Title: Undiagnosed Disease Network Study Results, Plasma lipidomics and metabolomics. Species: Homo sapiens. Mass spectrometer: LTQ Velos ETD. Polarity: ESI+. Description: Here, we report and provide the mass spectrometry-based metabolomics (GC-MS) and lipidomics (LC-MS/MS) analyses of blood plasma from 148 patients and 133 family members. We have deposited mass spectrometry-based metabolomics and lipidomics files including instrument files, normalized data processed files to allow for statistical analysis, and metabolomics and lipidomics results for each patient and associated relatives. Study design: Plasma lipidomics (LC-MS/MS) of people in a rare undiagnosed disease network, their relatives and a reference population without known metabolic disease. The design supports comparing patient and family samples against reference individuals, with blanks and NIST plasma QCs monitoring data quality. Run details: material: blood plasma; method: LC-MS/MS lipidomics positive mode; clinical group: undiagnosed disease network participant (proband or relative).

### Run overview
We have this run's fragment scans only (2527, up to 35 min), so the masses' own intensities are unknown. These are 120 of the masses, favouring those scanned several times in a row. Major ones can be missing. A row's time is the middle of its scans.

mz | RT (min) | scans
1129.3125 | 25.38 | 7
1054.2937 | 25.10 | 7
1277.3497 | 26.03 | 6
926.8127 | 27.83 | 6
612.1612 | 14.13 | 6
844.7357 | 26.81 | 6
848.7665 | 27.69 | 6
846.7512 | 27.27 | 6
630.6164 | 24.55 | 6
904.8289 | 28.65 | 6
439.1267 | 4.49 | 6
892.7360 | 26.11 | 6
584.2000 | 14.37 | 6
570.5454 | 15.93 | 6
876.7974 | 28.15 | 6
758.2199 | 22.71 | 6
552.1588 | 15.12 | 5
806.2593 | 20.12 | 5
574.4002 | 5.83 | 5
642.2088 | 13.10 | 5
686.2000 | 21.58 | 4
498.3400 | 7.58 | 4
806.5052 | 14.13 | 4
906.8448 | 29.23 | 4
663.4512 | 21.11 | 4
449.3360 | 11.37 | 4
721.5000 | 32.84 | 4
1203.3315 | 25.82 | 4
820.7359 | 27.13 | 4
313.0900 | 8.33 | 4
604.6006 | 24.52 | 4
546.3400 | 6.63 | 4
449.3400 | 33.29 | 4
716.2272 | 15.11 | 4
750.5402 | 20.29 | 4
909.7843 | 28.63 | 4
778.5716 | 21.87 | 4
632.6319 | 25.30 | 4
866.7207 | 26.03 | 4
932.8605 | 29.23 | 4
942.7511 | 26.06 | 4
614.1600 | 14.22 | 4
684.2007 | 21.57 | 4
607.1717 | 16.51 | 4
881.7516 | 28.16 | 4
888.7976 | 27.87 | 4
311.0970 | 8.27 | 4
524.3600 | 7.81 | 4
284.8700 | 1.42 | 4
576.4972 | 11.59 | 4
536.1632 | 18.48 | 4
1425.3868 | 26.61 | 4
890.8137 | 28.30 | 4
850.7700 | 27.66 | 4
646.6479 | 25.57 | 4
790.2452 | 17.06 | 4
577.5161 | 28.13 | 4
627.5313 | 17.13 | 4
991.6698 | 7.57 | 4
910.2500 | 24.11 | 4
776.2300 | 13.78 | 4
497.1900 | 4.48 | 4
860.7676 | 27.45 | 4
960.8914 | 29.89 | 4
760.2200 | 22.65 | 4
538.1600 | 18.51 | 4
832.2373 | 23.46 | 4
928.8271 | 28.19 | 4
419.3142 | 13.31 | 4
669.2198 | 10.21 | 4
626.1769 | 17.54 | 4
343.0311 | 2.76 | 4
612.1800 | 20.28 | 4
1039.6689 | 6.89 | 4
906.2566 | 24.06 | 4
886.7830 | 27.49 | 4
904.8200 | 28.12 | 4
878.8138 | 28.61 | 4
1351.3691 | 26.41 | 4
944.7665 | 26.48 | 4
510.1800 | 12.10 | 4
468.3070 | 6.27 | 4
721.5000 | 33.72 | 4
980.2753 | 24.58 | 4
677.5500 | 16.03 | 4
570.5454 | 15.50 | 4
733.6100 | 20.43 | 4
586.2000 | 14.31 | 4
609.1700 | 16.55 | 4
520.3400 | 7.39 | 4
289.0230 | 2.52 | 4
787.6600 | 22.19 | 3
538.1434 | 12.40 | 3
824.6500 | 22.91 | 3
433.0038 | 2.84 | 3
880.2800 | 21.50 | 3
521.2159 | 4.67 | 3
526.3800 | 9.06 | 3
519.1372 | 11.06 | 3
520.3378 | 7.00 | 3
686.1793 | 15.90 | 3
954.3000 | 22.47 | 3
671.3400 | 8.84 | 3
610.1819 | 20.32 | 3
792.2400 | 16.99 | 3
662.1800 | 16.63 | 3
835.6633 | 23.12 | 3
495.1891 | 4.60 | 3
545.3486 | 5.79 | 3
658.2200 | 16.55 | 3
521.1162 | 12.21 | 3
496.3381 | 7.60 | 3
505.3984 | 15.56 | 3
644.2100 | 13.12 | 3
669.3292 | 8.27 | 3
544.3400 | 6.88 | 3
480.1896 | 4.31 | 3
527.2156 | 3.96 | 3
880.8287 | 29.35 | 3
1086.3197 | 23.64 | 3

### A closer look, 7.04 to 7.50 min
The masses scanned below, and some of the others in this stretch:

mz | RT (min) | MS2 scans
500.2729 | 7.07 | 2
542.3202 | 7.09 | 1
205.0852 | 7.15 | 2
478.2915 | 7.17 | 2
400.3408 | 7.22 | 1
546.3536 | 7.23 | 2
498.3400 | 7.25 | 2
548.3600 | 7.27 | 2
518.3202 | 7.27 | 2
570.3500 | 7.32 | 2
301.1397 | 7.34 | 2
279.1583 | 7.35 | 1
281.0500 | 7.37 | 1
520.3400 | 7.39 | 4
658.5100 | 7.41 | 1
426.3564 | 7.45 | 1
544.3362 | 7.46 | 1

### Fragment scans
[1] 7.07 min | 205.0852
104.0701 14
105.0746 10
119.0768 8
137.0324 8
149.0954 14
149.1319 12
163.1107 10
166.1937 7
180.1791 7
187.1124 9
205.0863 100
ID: Tentative composition C12H13O3+.

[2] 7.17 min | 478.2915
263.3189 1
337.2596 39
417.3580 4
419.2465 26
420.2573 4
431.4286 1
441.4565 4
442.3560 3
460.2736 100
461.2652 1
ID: The ion is C23H45NO7P+. A better scan would help confirm this.

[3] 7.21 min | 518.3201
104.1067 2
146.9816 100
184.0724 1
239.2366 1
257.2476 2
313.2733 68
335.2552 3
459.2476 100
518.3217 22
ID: Tentatively the lipid LPC 16:0 (C24H50NO7P, [M+Na]+). Estimated probability 0.64.
Peak assignments: 146.9816 C2H5NaO4P+ | 313.2733 C19H37O3+ | 459.2476 C21H41NaO7P+ | 518.3217 C24H50NNaO7P+ (precursor)

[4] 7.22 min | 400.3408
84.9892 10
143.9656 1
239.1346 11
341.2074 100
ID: The ion is C23H46NO4+. Much of the strong signal is not assigned to this ion.

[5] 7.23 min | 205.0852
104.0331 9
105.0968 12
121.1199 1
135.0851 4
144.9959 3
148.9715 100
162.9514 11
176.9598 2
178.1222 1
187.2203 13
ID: Tentative composition C12H13O3+. A better scan would help confirm this. Much of the strong signal is not assigned to this ion.

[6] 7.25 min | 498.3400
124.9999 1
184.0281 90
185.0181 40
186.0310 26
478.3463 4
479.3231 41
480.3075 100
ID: Tentative composition C27H48NO7+. A better scan would help confirm this.

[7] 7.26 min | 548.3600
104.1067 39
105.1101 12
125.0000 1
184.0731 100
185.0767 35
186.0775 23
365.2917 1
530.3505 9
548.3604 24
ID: Tentatively the lipid LPC 20:3 (C28H52NO7P, [M+H]+). The selected precursor is its M+2 isotope peak. Estimated probability 0.64.

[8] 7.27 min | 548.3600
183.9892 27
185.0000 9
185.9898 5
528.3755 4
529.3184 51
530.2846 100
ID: The ion is C28H53NO7P+. The selected precursor is its M+2 isotope peak.

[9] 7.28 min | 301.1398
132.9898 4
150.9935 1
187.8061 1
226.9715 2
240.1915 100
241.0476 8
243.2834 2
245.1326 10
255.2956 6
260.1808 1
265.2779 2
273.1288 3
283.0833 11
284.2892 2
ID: Tentative composition C16H22NaO4+.

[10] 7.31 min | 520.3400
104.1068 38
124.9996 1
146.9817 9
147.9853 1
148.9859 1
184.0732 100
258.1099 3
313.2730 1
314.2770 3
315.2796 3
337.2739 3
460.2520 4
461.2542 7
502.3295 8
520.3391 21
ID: Ion C26H51NO7P+, likely [M+H]+ of C26H50NO7P; structure open. Estimated probability 0.95. Likely class: Glycerophospholipids.
Peak assignments: 104.1068 C5H14NO+ | 184.0732 C5H15NO4P+ | 502.3295 C26H49NO6P+ | 520.3391 C26H51NO7P+ (precursor)

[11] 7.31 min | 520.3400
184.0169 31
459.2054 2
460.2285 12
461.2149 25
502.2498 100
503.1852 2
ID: The ion is C26H51NO7P+. A better scan would help confirm this. Much of the strong signal is not assigned to this ion.

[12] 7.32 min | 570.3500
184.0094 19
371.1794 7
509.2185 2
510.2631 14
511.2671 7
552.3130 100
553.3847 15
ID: The ion is C30H53NO7P+. A better scan would help confirm this. Much of the strong signal is not assigned to this ion.

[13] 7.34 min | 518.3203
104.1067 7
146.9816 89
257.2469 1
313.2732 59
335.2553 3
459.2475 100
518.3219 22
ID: Tentatively the lipid LPC 16:0 (C24H50NO7P, [M+Na]+). Estimated probability 0.64.
Peak assignments: 104.1067 C5H14NO+ | 146.9816 C2H5NaO4P+ | 313.2732 C19H37O3+ | 459.2475 C21H41NaO7P+ | 518.3219 C24H50NNaO7P+ (precursor)

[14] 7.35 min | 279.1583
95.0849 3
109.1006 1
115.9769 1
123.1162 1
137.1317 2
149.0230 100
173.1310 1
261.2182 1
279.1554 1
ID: [M+H]+ of C16H22O4; a weak lead is Dibutyl phthalate, CCCCOC(=O)c1ccccc1C(=O)OCCCC or something close to it. Estimated probability 0.52. Likely class: Benzene and substituted derivatives.
Peak assignments: 149.0230 C8H5O3+ | 279.1554 C16H23O4+ (precursor)

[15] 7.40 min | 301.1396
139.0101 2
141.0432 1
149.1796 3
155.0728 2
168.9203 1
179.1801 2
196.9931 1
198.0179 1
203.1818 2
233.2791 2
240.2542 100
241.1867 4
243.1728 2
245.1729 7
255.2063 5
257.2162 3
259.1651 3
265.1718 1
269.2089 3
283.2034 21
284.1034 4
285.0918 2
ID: The ion is C16H22NaO4+. Another ion of the same compound would help confirm this.

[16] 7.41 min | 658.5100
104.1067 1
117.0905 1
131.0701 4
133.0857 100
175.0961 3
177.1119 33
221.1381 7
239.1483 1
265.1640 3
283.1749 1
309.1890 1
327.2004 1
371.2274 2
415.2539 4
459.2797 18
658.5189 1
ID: Ion C33H72NO11+, likely [M+NH4]+ of C33H68O11; structure open. Estimated probability 0.88.
Ranked candidates for C33H68O11 [M+NH4]+: CCCCCCCCCCCC(C)OCCOCCOCCOCCOCCOCCOCCOCCOCCOCCO 13% | C13-Alcohol-10-ethoxylate, CCCCCCCCCCCCCOCCOCCOCCOCCOCCOCCOCCOCCOCCOCCO 11% | something else 76%
Peak assignments: 131.0701 C6H11O3+ | 133.0857 C6H13O3+ | 177.1119 C8H17O4+ | 221.1381 C10H21O5+ | 415.2539 C18H39O10+ | 459.2797 C20H43O11+

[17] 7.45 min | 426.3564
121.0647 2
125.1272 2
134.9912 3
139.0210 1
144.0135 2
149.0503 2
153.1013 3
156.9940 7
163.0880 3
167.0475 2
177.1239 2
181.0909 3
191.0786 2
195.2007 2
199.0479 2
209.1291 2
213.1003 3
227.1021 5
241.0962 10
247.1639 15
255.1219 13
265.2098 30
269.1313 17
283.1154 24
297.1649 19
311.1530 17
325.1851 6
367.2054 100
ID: Tentative composition C25H48NO4+. A better scan would help confirm this. Much of the strong signal is not assigned to this ion.

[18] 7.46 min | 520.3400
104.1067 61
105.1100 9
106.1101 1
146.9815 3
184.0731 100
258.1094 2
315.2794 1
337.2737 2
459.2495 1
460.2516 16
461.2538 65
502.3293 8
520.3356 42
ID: Tentatively the lipid LPC 18:2 (C26H50NO7P, [M+H]+). Estimated probability 0.60.
Peak assignments: 104.1067 C5H14NO+ | 184.0731 C5H15NO4P+ | 502.3293 C26H49NO6P+ | 520.3356 C26H51NO7P+ (precursor)

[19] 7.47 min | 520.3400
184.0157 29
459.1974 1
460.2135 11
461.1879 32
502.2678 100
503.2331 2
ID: The ion is C26H51NO7P+. A better scan would help confirm this. Much of the strong signal is not assigned to this ion.

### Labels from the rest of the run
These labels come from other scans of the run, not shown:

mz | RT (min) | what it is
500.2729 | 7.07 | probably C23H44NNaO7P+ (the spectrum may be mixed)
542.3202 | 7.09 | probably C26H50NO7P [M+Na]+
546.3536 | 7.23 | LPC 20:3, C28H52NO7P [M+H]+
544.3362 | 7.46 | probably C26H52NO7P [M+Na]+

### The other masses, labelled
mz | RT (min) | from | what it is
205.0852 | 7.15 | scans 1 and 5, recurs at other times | tentatively C12H13O3+ (perhaps background, or a peak's tail)
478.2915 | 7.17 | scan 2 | probably C23H45NO7P+
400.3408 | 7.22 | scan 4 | probably C23H46NO4+ (the spectrum may be mixed)
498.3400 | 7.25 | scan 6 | tentatively C27H48NO7+
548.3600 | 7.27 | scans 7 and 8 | perhaps an isotope peak of C28H53NO7P+
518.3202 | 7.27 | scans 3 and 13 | tentatively LPC 16:0, C24H50NO7P [M+Na]+
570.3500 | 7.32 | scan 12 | probably C30H53NO7P+ (the spectrum may be mixed)
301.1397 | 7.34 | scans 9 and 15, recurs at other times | tentatively C16H22NaO4+ (perhaps background, or a peak's tail)
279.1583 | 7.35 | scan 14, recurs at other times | tentatively Dibutyl phthalate or an isomer, C16H22O4 [M+H]+, usually a lab contaminant (perhaps background, or a peak's tail)
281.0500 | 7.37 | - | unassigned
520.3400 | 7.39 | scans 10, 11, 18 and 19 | tentatively LPC 18:2, C26H50NO7P [M+H]+
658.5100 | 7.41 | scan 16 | probably C33H68O11 [M+NH4]+
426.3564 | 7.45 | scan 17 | tentatively C25H48NO4+ (the spectrum may be mixed)